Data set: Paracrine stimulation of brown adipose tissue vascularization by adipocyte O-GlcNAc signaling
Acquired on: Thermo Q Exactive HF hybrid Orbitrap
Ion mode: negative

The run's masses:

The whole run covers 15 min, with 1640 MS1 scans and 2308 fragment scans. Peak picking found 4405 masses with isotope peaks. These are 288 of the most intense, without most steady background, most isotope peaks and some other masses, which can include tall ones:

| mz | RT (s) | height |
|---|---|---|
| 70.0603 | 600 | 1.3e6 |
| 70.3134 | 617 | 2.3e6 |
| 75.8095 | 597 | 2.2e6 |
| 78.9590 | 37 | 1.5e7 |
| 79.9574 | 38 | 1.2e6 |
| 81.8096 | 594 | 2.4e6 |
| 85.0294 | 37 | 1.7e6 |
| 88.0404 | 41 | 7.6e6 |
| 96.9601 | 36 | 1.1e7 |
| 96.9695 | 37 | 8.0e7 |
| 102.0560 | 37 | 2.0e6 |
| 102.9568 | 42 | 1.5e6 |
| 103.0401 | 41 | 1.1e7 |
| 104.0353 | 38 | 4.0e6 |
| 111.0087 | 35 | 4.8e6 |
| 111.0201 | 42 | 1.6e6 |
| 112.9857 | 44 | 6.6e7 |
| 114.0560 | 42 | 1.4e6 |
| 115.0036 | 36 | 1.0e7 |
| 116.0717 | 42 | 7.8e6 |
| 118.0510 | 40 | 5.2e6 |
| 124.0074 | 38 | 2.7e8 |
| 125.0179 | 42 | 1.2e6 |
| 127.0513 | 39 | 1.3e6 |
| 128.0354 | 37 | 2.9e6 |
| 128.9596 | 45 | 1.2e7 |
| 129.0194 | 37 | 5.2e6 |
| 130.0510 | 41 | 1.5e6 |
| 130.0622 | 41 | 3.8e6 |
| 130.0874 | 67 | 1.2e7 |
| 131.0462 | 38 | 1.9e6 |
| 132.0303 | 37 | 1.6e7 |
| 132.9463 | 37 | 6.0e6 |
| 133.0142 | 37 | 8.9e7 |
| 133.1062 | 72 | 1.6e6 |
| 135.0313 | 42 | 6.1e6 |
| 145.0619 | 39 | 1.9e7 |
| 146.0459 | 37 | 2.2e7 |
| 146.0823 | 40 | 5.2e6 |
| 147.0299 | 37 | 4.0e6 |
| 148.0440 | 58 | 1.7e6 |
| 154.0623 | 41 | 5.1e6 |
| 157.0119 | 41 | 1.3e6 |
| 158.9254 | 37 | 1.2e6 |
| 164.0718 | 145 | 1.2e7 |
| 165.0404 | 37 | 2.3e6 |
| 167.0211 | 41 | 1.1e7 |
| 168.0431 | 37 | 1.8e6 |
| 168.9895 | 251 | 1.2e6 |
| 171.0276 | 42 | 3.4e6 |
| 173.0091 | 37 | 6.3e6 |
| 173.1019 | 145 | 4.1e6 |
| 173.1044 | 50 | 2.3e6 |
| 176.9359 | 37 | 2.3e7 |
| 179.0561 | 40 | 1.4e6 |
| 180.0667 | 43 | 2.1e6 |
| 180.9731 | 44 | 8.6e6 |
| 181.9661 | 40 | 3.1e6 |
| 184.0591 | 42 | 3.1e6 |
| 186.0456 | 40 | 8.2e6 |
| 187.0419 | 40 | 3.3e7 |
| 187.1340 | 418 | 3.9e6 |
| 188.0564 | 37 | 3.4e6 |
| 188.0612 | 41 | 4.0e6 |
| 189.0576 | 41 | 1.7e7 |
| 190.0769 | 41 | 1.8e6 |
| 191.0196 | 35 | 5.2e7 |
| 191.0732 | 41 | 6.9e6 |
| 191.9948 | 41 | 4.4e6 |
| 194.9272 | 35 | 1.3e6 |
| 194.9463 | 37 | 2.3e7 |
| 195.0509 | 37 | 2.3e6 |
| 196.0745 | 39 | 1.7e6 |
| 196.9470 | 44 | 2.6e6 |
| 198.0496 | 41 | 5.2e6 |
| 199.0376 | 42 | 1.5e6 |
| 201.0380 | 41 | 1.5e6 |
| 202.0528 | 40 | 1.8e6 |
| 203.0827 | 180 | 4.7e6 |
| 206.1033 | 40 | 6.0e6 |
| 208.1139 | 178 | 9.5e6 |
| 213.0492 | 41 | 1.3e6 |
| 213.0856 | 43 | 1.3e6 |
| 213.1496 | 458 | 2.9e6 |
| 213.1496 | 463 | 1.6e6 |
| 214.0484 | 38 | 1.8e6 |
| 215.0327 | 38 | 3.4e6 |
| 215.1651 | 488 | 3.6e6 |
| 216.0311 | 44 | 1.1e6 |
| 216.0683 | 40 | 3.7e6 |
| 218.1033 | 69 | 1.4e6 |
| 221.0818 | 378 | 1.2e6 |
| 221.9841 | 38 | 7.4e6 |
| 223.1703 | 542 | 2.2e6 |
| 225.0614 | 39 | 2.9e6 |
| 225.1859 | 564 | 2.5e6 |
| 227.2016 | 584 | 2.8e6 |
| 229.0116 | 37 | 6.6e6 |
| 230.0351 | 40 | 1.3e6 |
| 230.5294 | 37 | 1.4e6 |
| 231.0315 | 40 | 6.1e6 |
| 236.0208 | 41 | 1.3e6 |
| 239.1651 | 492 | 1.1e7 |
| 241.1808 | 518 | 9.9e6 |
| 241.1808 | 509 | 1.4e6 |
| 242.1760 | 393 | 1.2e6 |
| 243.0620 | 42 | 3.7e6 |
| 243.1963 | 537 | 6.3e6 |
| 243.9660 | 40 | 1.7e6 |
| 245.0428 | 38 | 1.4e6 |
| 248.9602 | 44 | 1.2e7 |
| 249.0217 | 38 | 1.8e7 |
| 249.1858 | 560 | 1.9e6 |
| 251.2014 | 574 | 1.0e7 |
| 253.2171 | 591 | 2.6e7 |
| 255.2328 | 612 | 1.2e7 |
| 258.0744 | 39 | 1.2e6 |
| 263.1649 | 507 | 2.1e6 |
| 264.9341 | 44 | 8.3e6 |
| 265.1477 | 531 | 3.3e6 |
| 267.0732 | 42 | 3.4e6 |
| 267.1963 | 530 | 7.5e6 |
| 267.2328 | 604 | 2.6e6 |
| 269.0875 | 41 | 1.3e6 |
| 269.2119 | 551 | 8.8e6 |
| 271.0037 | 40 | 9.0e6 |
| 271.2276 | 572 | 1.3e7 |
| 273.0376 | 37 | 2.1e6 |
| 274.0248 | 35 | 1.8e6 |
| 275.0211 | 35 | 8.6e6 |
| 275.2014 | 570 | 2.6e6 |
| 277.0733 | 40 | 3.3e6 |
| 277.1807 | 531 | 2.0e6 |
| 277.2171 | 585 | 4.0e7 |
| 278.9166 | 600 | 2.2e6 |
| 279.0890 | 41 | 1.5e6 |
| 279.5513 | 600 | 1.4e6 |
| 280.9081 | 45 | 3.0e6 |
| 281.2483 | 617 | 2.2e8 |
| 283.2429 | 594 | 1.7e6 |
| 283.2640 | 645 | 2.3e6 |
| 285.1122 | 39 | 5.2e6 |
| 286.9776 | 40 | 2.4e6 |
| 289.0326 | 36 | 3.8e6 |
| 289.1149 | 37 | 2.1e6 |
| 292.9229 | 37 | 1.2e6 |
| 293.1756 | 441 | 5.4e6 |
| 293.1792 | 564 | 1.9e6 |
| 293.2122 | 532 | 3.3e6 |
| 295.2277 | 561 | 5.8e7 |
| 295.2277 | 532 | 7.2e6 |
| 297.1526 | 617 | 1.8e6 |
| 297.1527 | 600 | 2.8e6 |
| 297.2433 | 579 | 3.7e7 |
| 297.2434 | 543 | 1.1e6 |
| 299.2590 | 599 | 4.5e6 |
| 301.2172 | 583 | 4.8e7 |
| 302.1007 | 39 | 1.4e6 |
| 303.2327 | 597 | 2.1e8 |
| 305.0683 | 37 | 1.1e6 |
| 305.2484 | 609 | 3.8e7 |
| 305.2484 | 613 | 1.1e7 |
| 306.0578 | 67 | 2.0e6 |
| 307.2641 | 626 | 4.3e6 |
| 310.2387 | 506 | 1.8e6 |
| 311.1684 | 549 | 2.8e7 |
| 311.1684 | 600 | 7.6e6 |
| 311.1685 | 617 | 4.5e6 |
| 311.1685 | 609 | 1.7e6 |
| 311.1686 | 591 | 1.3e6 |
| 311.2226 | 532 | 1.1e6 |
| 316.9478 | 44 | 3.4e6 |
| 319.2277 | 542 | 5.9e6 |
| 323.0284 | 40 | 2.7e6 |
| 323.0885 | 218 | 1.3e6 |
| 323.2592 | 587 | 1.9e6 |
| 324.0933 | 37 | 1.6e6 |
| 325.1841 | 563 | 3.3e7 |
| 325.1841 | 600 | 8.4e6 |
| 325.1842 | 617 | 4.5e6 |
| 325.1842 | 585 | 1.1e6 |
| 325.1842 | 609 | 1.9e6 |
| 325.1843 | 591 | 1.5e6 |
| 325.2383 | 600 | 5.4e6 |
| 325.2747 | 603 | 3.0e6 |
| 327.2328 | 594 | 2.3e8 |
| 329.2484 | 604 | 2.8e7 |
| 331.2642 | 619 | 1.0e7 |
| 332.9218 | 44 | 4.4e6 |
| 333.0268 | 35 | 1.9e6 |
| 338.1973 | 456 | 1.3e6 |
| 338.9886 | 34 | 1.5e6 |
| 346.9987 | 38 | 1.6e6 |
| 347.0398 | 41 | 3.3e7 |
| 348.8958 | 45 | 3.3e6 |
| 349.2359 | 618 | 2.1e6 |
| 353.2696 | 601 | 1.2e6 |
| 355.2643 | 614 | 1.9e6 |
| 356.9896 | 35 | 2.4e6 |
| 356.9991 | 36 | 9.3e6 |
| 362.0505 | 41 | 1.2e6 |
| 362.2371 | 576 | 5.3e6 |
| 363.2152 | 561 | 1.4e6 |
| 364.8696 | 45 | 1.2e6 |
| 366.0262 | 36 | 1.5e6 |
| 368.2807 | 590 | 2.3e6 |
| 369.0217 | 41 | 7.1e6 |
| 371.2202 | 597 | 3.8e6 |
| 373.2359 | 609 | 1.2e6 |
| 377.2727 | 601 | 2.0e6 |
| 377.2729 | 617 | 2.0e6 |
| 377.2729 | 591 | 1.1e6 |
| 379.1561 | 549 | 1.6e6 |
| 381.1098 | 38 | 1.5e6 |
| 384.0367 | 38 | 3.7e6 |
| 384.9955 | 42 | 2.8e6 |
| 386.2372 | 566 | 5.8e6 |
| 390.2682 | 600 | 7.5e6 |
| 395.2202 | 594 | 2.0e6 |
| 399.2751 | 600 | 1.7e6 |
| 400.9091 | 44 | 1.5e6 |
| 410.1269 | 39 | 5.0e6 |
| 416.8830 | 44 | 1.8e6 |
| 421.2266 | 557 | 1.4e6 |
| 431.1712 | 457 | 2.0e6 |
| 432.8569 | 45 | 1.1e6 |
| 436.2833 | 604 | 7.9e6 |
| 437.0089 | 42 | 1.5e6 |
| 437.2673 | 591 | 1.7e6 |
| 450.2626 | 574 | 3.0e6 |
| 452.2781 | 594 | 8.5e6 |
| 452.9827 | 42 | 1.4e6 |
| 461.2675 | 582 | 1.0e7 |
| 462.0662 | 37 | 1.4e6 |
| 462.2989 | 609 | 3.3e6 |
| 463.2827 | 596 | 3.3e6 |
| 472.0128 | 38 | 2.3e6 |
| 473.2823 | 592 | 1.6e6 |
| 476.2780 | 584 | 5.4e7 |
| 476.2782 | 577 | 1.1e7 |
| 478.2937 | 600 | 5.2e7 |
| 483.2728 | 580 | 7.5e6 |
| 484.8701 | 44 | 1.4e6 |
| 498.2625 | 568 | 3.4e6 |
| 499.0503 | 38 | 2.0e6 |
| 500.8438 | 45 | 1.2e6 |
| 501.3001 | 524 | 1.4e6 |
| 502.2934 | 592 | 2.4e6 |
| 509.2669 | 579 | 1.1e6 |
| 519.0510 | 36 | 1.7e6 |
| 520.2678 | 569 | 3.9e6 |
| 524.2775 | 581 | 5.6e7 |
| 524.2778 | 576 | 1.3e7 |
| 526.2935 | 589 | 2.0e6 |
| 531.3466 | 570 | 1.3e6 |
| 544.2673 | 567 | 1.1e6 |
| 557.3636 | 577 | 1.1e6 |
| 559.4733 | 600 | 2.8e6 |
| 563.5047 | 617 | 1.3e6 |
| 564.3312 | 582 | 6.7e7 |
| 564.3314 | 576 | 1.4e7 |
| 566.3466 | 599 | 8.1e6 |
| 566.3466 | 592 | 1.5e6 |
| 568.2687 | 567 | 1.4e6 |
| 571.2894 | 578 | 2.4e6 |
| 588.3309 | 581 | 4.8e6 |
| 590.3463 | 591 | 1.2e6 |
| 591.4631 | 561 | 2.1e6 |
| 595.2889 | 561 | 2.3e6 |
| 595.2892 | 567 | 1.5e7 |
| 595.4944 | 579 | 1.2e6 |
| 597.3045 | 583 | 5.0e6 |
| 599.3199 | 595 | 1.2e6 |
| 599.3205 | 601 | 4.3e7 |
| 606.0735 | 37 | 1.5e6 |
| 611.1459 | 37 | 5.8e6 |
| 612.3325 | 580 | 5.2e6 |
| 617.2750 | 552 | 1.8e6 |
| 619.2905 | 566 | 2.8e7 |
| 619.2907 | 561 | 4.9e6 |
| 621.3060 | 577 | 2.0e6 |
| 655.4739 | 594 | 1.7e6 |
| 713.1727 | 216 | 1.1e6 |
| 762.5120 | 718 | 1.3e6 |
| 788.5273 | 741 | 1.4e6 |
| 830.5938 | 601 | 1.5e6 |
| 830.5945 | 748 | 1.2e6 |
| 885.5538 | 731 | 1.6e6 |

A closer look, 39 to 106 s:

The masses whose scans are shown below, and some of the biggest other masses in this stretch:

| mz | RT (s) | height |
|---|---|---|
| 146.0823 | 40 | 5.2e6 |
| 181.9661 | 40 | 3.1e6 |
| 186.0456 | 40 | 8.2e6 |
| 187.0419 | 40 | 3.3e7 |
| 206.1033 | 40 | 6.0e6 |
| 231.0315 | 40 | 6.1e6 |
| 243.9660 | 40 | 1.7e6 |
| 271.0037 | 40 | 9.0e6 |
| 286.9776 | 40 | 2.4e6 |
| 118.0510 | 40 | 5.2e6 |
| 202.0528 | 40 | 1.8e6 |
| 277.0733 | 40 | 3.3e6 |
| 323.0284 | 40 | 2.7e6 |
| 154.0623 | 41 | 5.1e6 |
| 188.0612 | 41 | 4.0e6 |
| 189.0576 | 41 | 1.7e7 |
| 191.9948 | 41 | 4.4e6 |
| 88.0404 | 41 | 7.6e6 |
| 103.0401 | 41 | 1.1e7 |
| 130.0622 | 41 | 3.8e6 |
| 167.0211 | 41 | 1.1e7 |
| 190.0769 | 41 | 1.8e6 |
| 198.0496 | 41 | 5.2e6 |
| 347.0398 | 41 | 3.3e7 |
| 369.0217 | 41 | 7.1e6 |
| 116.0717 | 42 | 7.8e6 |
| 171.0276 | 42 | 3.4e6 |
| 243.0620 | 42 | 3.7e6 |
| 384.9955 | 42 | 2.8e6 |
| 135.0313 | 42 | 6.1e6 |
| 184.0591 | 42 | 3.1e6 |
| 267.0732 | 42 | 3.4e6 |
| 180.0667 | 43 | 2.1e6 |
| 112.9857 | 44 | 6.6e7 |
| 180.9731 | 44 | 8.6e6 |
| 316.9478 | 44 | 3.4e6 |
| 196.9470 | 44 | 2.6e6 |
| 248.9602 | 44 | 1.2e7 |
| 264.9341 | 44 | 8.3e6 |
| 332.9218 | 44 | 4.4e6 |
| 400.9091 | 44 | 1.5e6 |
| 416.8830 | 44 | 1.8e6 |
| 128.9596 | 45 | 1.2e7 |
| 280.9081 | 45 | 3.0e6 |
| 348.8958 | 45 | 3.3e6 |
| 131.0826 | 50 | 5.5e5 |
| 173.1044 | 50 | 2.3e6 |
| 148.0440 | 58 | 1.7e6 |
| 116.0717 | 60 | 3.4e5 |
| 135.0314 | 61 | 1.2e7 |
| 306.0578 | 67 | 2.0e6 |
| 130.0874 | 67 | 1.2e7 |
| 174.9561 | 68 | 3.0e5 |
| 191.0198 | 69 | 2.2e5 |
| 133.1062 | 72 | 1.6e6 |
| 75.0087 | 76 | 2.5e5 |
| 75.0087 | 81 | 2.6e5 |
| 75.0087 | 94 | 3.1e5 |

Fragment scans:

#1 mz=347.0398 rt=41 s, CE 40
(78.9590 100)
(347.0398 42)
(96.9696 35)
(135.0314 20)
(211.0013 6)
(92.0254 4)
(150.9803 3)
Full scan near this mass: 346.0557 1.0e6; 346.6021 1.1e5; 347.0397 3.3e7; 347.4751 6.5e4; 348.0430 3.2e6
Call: Level 2: Inosine-5'-monophosphate | C10H13N4O8P | [M-H]- | O=c1nc[nH]c2c1ncn2C1OC(COP(=O)(O)O)C(O)C1O. Belongs to Nucleosides, nucleotides, and analogues / Purine nucleotides.
Peak formulas, by exact mass: 347.0398 C10H12N4O8P- (precursor); 211.0013 C5H8O7P- loss of C5H4N4O; 150.9803 C3H4O5P- loss of C7H8N4O3; 135.0314 C5H3N4O-; 96.9696 H2O4P- dihydrogen phosphate; 92.0254 C4H2N3-; 78.9590 O3P- metaphosphate

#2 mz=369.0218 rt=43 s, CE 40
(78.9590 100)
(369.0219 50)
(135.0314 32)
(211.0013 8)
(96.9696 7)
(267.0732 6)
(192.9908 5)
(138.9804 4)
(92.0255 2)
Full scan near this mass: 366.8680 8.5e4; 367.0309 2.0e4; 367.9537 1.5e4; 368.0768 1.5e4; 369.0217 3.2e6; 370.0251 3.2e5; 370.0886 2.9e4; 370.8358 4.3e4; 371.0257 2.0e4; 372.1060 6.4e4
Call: Appears at about the same time as scan 1, and the two masses fit one molecule, C10H13N4O8P, as [M-H]- there and [M+Na-2H]- here. [M+Na-2H]- of C10H13N4O8P, probably Inosine-5'-monophosphate, O=c1nc[nH]c2c1ncn2C1OC(COP(=O)(O)O)C(O)C1O. (p = 0.85). Likely class: Purine nucleotides. This ion alone may not settle the call.
Peak formulas, by exact mass: 369.0219 C10H11N4NaO8P- (precursor); 267.0732 C10H11N4O5- loss of NaO3P; 96.9696 H2O4P- dihydrogen phosphate; 78.9590 O3P- metaphosphate

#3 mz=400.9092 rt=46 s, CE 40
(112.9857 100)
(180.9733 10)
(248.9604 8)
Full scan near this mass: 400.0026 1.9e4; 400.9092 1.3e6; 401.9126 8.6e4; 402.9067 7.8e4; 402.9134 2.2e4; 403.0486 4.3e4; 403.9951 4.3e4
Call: Probably not a sample metabolite as such: salt cluster ion, C6O6F9NaK-. (p = 0.94)

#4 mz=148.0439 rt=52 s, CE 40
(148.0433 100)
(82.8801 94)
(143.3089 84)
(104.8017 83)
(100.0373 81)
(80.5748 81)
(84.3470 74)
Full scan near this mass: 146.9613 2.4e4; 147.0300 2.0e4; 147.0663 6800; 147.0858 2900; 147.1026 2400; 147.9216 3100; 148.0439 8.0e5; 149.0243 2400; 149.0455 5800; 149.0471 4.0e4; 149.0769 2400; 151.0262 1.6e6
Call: Best ion formula, uncertain: C5H10NO2S-. A better scan would help confirm this. Much of the strong signal is not assigned to this ion.

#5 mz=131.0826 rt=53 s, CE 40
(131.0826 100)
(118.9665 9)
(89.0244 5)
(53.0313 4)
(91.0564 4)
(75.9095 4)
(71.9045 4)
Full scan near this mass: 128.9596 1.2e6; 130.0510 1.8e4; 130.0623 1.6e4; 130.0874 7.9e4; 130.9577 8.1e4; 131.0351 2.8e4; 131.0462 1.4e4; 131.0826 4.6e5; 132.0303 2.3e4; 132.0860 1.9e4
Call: Best ion formula, uncertain: C5H11N2O2-.

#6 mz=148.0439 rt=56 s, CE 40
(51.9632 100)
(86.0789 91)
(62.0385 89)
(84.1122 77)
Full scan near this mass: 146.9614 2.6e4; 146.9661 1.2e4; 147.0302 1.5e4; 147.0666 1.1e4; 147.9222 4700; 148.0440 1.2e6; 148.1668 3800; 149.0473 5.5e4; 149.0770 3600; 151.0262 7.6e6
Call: Best ion formula, uncertain: C5H10NO2S-. Much of the strong signal is not assigned to this ion.

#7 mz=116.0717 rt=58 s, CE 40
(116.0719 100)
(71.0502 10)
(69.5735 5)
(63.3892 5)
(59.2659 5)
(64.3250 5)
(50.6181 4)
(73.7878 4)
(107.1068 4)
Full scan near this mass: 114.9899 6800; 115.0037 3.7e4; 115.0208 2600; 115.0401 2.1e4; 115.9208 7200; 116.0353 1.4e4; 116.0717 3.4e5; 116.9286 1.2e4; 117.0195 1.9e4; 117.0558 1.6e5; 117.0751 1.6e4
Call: Ion formula C5H10NO2-; adduct and structure open. A better scan would help confirm this.

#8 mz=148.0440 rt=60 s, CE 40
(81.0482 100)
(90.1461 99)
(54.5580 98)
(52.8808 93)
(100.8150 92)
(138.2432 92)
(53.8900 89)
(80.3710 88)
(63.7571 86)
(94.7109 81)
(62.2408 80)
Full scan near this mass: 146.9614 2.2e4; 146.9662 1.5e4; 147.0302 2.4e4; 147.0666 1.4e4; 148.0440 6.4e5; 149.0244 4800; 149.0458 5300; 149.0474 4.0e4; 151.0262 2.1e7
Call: Ion formula C5H10NO2S-; adduct and structure open. A better scan would help confirm this. Much of the strong signal is not assigned to this ion.

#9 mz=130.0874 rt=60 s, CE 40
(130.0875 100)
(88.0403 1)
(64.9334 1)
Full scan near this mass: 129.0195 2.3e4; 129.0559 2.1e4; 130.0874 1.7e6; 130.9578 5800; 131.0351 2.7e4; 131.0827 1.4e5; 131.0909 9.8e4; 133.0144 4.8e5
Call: Ion formula C6H12NO2-; adduct and structure open. A better scan would help confirm this. (p = 0.95).
Peak formulas, by exact mass: 130.0875 C6H12NO2- (precursor); 88.0403 C3H6NO2- loss of C3H6

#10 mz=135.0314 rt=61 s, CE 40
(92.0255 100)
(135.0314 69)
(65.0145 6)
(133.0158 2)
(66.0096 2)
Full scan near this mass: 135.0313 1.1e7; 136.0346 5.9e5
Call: Ion formula C5H3N4O-; adduct and structure open. (p = 0.98). Likely class: Imidazopyrimidines. A better scan would help confirm this.
Peak formulas, by exact mass: 135.0314 C5H3N4O- (precursor); 92.0255 C4H2N3- loss of HNCO; 65.0145 C3HN2- loss of C2H2N2O

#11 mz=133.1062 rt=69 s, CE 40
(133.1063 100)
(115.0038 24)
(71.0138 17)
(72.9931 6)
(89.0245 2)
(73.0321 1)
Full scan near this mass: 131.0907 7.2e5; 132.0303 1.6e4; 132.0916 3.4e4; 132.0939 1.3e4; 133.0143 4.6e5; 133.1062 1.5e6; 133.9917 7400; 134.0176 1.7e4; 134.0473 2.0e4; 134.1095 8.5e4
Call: Unknown.

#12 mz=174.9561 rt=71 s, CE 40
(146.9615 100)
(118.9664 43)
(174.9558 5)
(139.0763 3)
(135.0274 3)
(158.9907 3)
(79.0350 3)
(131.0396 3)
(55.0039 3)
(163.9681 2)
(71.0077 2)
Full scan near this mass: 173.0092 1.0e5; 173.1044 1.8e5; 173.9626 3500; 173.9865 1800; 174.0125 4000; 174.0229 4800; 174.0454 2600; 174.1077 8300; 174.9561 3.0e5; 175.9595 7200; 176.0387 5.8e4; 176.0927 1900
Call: Probably not a sample metabolite as such: calcium adduct ion, CaC3H3O6-. A better scan would help confirm this. (p = 0.87)

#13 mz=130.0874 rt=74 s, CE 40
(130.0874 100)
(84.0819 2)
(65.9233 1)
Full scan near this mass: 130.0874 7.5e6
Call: Ion formula C6H12NO2-; adduct and structure open. (p = 0.98). Likely class: Carboxylic acids and derivatives. A better scan would help confirm this.
Peak formulas, by exact mass: 130.0874 C6H12NO2- (precursor); 84.0819 C5H10N- loss of CH2O2

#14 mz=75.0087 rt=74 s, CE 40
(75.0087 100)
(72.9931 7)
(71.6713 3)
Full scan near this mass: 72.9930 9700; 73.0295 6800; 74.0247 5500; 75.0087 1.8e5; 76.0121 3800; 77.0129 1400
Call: Ion formula C2H3O3-; adduct and structure open. A better scan would help confirm this.

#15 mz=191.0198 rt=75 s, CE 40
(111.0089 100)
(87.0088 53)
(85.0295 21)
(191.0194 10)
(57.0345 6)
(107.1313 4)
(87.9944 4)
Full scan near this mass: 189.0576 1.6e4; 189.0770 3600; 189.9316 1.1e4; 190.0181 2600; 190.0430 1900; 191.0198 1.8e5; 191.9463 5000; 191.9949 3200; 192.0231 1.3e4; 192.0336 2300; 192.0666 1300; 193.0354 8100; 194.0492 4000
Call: Tentatively Citric acid, O=C(O)CC(O)(CC(=O)O)C(=O)O (C6H8O7, [M-H]-). (p = 0.62). Likely class: Carboxylic acids and derivatives.
Peak formulas, by exact mass: 191.0194 C6H7O7- (precursor); 111.0089 C5H3O3- loss of CH4O4; 87.0088 C3H3O3- loss of C3H4O4; 85.0295 C4H5O2- loss of C2H2O5; 57.0345 C3H5O- loss of C3H2O6
Ranked candidates for C6H8O7 [M-H]-: 62% Citric acid, O=C(O)CC(O)(CC(=O)O)C(=O)O; 38% none of these

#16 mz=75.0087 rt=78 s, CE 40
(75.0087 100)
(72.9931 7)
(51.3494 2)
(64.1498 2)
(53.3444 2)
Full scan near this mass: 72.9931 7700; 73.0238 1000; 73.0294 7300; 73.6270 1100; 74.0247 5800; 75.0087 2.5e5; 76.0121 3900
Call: Ion formula C2H3O3-; adduct and structure open. A better scan would help confirm this.

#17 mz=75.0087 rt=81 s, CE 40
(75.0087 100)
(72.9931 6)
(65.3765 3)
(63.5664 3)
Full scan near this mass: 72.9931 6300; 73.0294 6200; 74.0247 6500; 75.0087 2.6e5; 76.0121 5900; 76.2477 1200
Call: Ion formula C2H3O3-; adduct and structure open. A better scan would help confirm this.

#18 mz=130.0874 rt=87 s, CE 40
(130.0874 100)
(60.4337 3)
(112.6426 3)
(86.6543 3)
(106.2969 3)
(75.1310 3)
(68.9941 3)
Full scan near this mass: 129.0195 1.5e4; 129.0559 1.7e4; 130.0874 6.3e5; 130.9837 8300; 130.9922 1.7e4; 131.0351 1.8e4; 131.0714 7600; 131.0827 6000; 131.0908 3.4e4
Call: Ion formula C6H12NO2-; adduct and structure open. A better scan would help confirm this.

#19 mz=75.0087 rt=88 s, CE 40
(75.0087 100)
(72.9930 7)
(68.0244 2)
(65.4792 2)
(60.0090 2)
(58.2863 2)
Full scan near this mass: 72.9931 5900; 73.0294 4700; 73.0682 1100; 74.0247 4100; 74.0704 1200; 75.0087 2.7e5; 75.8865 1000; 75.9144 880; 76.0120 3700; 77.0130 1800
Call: Likely formula C2H4O3 ([M-H]-, ion C2H3O3-).

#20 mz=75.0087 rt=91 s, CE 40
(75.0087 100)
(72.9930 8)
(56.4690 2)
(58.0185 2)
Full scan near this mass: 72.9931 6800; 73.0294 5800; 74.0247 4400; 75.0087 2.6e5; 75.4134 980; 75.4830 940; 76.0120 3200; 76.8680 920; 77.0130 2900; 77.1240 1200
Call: Ion formula C2H3O3-; adduct and structure open. A better scan would help confirm this.

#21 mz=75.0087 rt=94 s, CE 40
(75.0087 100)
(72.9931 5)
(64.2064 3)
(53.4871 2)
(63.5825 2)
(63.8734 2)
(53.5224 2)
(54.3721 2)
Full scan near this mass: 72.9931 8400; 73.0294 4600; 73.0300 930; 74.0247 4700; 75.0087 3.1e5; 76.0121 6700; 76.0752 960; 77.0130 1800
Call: Ion formula C2H3O3-; adduct and structure open. A better scan would help confirm this.

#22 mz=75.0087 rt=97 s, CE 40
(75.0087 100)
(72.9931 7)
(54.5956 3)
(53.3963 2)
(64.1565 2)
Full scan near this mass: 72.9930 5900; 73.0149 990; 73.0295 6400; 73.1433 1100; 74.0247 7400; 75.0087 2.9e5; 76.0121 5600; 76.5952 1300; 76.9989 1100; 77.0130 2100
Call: Ion formula C2H3O3-; adduct and structure open. A better scan would help confirm this.

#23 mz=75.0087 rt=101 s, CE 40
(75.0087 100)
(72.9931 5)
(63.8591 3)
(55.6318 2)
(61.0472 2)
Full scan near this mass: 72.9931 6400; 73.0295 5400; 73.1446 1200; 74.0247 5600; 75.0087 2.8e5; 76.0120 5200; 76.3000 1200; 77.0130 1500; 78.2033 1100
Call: Ion formula C2H3O3-; adduct and structure open. A better scan would help confirm this.

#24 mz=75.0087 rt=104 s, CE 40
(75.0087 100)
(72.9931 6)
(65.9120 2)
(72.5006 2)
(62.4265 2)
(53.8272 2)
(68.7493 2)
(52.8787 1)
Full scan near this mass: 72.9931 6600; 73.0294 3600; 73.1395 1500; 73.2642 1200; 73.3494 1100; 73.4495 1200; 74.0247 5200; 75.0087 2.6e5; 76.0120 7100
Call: Best ion formula, uncertain: C2H3O3-. A better scan would help confirm this.

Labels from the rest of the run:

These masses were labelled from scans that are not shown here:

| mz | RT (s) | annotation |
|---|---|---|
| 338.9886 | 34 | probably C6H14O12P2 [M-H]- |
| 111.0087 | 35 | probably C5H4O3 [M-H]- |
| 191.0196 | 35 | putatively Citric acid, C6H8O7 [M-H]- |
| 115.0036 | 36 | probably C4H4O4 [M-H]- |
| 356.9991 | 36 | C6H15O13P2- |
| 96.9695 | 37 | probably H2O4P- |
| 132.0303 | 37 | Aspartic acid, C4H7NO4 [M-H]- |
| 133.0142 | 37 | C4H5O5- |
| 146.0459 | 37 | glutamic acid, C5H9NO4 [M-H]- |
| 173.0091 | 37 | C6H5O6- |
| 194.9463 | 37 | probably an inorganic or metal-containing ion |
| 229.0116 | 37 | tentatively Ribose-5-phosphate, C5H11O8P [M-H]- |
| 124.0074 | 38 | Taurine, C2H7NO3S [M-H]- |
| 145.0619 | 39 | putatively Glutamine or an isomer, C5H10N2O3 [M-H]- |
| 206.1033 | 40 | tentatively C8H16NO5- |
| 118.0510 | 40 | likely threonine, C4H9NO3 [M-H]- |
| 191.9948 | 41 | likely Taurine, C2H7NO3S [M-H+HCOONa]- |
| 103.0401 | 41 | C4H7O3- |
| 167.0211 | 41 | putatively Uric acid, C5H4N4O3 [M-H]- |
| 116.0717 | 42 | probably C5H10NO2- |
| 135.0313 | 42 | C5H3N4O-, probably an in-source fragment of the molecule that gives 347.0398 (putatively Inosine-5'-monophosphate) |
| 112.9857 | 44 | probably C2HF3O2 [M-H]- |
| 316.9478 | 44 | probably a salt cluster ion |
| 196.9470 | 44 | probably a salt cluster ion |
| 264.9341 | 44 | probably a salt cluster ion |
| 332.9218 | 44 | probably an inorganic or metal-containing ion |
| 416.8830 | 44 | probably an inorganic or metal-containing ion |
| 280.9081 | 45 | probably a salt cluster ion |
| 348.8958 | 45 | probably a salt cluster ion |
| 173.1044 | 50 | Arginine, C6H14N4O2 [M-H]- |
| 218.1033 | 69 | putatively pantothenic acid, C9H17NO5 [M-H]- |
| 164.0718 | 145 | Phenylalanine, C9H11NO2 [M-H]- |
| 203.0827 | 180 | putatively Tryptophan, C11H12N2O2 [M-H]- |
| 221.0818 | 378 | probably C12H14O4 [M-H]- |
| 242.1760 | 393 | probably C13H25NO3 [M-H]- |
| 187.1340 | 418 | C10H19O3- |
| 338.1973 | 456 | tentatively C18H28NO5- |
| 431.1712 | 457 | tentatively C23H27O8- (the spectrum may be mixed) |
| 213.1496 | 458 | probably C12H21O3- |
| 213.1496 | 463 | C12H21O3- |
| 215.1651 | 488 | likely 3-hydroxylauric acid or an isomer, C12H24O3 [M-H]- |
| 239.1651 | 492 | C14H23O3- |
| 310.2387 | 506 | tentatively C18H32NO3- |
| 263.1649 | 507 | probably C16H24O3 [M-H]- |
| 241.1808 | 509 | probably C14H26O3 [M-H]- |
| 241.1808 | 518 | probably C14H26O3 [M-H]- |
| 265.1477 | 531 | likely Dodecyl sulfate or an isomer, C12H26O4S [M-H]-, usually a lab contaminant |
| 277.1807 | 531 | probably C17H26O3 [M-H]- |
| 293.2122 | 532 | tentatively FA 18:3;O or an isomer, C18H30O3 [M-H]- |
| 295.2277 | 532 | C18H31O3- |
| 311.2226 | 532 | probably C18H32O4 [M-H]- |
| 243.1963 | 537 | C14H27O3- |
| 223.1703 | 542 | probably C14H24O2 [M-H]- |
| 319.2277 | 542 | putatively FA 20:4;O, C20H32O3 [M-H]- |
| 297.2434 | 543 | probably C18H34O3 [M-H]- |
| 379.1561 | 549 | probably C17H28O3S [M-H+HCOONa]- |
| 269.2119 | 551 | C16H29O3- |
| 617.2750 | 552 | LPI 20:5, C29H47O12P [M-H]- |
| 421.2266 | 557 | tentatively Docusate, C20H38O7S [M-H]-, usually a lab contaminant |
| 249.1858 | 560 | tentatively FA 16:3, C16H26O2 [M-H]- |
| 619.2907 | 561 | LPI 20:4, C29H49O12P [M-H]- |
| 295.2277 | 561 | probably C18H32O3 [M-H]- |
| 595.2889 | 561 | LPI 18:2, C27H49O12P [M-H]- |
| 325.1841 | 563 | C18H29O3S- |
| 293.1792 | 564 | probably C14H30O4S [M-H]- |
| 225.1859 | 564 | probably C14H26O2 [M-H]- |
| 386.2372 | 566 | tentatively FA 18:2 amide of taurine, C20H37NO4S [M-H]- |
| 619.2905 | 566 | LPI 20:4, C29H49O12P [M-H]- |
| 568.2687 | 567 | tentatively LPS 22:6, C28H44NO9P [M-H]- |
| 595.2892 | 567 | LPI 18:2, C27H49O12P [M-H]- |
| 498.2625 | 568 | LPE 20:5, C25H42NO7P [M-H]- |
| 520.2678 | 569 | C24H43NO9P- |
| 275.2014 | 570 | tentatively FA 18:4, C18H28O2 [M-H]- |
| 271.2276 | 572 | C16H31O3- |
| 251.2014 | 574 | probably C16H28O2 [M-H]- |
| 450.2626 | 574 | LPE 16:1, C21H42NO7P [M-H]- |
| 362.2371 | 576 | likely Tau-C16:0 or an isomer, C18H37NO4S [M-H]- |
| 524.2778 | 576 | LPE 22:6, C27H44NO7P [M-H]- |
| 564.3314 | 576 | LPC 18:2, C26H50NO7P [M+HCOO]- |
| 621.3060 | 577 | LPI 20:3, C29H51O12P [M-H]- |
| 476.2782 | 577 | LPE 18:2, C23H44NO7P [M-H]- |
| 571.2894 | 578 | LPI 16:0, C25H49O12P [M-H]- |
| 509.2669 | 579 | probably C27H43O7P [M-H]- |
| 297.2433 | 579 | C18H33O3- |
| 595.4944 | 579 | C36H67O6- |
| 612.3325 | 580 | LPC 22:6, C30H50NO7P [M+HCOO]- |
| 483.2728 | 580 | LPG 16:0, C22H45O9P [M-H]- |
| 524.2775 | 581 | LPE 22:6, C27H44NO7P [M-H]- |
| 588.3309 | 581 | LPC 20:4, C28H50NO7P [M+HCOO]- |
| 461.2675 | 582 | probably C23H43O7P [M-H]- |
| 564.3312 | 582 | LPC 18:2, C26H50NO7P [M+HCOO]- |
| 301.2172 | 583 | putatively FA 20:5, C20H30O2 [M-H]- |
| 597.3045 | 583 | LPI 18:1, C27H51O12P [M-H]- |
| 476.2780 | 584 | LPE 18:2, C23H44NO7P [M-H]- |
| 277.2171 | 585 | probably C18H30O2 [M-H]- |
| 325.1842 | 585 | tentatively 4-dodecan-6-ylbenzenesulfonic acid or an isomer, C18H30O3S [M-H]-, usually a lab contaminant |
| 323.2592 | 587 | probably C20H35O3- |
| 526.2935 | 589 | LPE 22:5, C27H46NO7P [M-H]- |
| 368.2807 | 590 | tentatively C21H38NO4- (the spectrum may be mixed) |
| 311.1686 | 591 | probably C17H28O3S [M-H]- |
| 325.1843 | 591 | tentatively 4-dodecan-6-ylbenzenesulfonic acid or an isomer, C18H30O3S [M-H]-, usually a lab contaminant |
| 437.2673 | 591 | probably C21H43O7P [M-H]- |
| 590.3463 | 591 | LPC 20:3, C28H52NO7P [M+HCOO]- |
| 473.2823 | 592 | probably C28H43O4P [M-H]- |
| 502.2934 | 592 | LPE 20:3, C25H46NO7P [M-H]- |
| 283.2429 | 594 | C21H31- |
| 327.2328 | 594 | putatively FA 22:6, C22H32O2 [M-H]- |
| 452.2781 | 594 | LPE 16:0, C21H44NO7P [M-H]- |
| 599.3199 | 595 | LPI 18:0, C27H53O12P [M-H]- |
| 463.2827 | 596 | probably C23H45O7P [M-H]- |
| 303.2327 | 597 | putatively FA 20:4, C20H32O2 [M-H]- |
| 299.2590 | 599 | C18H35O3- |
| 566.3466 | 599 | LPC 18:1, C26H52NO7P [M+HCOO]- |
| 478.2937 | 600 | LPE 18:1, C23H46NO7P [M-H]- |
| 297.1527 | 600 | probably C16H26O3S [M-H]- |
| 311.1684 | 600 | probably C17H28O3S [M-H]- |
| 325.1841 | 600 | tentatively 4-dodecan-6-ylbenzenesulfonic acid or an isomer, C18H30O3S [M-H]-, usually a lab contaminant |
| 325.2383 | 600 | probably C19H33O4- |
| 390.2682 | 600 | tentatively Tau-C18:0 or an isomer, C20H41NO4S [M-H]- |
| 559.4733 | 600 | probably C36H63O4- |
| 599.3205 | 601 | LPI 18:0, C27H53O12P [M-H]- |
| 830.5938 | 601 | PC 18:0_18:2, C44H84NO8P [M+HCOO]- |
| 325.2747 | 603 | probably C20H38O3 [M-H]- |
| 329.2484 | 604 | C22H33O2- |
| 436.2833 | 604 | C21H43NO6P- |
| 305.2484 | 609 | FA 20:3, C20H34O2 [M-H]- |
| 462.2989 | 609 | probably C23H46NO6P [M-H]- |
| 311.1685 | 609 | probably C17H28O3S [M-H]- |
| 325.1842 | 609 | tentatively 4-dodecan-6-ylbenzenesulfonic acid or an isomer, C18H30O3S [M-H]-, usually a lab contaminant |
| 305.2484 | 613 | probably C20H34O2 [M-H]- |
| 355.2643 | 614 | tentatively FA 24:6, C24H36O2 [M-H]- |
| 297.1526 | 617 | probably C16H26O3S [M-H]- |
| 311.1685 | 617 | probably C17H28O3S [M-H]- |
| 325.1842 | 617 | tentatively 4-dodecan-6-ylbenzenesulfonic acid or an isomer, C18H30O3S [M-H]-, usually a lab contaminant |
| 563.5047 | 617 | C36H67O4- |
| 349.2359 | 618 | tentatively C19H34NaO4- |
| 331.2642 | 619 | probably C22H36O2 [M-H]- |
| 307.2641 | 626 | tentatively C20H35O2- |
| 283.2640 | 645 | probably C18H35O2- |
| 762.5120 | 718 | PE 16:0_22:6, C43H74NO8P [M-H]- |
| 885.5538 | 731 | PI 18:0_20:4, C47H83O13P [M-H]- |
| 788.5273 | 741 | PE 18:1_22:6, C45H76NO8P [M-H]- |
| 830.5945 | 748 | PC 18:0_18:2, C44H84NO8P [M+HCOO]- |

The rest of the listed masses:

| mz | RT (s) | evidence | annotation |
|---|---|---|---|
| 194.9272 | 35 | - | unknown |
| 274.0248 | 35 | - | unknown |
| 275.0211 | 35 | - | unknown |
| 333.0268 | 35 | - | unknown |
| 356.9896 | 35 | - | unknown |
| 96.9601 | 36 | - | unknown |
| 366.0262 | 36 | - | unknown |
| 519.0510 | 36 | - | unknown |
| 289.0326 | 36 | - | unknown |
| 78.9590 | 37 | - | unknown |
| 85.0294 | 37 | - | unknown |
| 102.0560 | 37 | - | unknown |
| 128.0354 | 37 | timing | probably [M-H-H2O]- of the molecule that gives 146.0459 (glutamic acid) |
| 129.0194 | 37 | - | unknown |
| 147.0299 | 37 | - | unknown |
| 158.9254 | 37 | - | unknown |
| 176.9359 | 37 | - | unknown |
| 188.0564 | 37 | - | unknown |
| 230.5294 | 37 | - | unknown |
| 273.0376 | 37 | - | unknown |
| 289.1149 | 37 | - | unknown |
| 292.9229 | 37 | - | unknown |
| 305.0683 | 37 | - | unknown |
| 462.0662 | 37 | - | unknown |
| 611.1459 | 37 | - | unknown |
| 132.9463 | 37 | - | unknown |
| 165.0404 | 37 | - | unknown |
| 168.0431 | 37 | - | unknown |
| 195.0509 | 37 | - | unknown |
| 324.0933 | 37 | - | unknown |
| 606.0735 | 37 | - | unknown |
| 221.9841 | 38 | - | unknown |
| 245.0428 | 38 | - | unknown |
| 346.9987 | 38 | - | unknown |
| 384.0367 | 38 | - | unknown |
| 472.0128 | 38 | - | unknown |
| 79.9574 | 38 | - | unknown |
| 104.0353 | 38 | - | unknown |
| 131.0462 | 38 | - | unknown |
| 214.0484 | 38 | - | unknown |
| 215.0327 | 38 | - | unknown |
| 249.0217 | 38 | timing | probably [2M-H]- of the molecule that gives 124.0074 (Taurine) |
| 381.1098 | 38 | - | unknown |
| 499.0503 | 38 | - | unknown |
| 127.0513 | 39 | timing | probably [M-H-H2O]- of the molecule that gives 145.0619 (putatively Glutamine or an isomer) |
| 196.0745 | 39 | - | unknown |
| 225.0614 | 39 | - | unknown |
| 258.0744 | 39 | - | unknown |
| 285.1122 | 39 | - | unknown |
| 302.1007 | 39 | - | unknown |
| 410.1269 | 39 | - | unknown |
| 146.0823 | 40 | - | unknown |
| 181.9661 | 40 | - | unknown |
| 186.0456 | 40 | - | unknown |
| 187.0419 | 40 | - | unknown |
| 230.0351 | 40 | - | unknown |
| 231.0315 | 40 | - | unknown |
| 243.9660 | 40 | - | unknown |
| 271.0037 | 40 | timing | probably [2M+Na-2H]- of the molecule that gives 124.0074 (Taurine) |
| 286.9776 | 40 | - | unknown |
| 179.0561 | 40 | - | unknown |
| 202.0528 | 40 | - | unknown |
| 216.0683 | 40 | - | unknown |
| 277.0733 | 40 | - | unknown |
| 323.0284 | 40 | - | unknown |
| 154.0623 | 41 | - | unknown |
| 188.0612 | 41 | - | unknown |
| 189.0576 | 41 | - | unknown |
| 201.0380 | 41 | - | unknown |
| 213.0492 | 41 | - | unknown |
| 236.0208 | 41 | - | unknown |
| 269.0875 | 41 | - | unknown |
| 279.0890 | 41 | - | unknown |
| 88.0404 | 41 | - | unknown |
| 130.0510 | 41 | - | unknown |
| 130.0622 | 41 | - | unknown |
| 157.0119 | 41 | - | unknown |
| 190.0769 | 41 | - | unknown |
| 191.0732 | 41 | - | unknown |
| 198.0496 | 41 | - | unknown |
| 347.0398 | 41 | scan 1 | putatively Inosine-5'-monophosphate, C10H13N4O8P [M-H]- |
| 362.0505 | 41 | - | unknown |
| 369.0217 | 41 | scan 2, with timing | probably [M+Na-2H]- of the molecule that gives 347.0398 (putatively Inosine-5'-monophosphate) |
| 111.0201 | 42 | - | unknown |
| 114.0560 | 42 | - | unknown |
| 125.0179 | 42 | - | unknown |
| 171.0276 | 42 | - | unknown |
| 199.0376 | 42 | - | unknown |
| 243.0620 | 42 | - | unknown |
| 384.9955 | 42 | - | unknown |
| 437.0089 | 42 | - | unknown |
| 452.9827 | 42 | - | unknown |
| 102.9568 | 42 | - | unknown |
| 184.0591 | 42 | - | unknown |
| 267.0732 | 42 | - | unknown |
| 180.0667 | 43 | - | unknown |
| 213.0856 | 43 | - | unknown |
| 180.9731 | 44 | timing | probably [M-H+HCOONa]- of the molecule that gives 112.9857 (C2HF3O2) |
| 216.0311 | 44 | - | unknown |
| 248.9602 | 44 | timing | probably [2M+Na-2H]- of the molecule that gives 112.9857 (C2HF3O2) |
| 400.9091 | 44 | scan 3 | probably a salt cluster ion |
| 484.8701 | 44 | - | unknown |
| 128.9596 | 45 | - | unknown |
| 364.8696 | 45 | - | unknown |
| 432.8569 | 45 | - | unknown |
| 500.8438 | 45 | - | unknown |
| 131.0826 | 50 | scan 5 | tentatively C5H11N2O2- |
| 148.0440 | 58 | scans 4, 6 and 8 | tentatively C5H10NO2S- (the spectrum may be mixed) |
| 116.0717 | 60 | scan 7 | probably C5H10NO2- |
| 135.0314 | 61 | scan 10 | probably C5H3N4O- |
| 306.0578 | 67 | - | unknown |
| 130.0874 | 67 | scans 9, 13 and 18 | probably C6H12NO2- |
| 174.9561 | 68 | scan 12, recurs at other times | probably a calcium adduct ion (perhaps background, or a peak's tail) |
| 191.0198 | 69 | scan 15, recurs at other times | tentatively Citric acid, C6H8O7 [M-H]- (perhaps background, or a peak's tail) |
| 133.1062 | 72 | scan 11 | unknown |
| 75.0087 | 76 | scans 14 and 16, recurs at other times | probably C2H3O3- (perhaps background, or a peak's tail) |
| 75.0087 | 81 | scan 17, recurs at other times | probably C2H3O3- (perhaps background, or a peak's tail) |
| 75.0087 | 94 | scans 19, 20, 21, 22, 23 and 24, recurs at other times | probably C2H4O3 [M-H]- (perhaps background, or a peak's tail) |
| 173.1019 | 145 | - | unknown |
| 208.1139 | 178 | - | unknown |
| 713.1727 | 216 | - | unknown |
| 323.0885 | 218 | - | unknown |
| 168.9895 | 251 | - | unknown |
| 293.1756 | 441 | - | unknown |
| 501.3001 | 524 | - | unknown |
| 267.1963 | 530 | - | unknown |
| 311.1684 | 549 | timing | probably [M-H]- of the molecule that gives 379.1561 (C17H28O3S) |
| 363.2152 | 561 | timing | probably [M-H+HCOONa]- of the molecule that gives 295.2277 (C18H32O3) |
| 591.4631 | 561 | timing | probably [2M-H]- of the molecule that gives 295.2277 (C18H32O3) |
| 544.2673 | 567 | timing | probably [M+HCOO]- of the molecule that gives 498.2625 (LPE 20:5) |
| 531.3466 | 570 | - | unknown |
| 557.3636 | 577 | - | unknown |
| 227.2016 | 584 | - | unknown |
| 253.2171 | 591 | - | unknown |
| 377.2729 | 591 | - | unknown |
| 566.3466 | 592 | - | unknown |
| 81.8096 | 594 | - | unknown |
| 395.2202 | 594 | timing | probably [M-H+HCOONa]- of the molecule that gives 327.2328 (putatively FA 22:6) |
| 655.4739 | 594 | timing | probably [2M-H]- of the molecule that gives 327.2328 (putatively FA 22:6) |
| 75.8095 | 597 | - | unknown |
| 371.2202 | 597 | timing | probably [M-H+HCOONa]- of the molecule that gives 303.2327 (putatively FA 20:4) |
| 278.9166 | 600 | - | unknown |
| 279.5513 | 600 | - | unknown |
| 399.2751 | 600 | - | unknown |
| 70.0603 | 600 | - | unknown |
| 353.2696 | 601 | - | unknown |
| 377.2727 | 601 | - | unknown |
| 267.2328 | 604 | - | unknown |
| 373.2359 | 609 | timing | probably [M-H+HCOONa]- of the molecule that gives 305.2484 (FA 20:3) |
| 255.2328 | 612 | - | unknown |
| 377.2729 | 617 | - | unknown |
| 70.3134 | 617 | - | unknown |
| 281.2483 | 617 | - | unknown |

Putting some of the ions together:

- At 37 s, 2 masses probably come from one molecule, glutamic acid (C5H9NO4): 146.0459 [M-H]- and 128.0354 [M-H-H2O]-.
- At 38 s, 3 masses probably come from one molecule, Taurine (C2H7NO3S): 124.0074 [M-H]-, 249.0217 [2M-H]- and 271.0037 [2M+Na-2H]-.
- At 39 s, 2 masses probably come from one molecule, putatively Glutamine or an isomer (C5H10N2O3): 145.0619 [M-H]- and 127.0513 [M-H-H2O]-.
- At 41 s, 3 masses probably come from one molecule, putatively Inosine-5'-monophosphate (C10H13N4O8P): 347.0398 [M-H]-, 369.0217 [M+Na-2H]- and 135.0313 fragment.
- At 44 s, 3 masses probably come from one molecule, C2HF3O2: 112.9857 [M-H]-, 180.9731 [M-H+HCOONa]- and 248.9602 [2M+Na-2H]-.
- At 549 s, 2 masses probably come from one molecule, C17H28O3S: 379.1561 [M-H+HCOONa]- and 311.1684 [M-H]-.
- At 561 s, 3 masses probably come from one molecule, C18H32O3: 295.2277 [M-H]-, 363.2152 [M-H+HCOONa]- and 591.4631 [2M-H]-.
- At 568 s, 2 masses probably come from one molecule, LPE 20:5 (C25H42NO7P): 498.2625 [M-H]- and 544.2673 [M+HCOO]-.
- At 594 s, 3 masses probably come from one molecule, putatively FA 22:6 (C22H32O2): 327.2328 [M-H]-, 395.2202 [M-H+HCOONa]- and 655.4739 [2M-H]-.
- At 597 s, 2 masses probably come from one molecule, putatively FA 20:4 (C20H32O2): 303.2327 [M-H]- and 371.2202 [M-H+HCOONa]-.
- At 609 s, 2 masses probably come from one molecule, FA 20:3 (C20H34O2): 305.2484 [M-H]- and 373.2359 [M-H+HCOONa]-.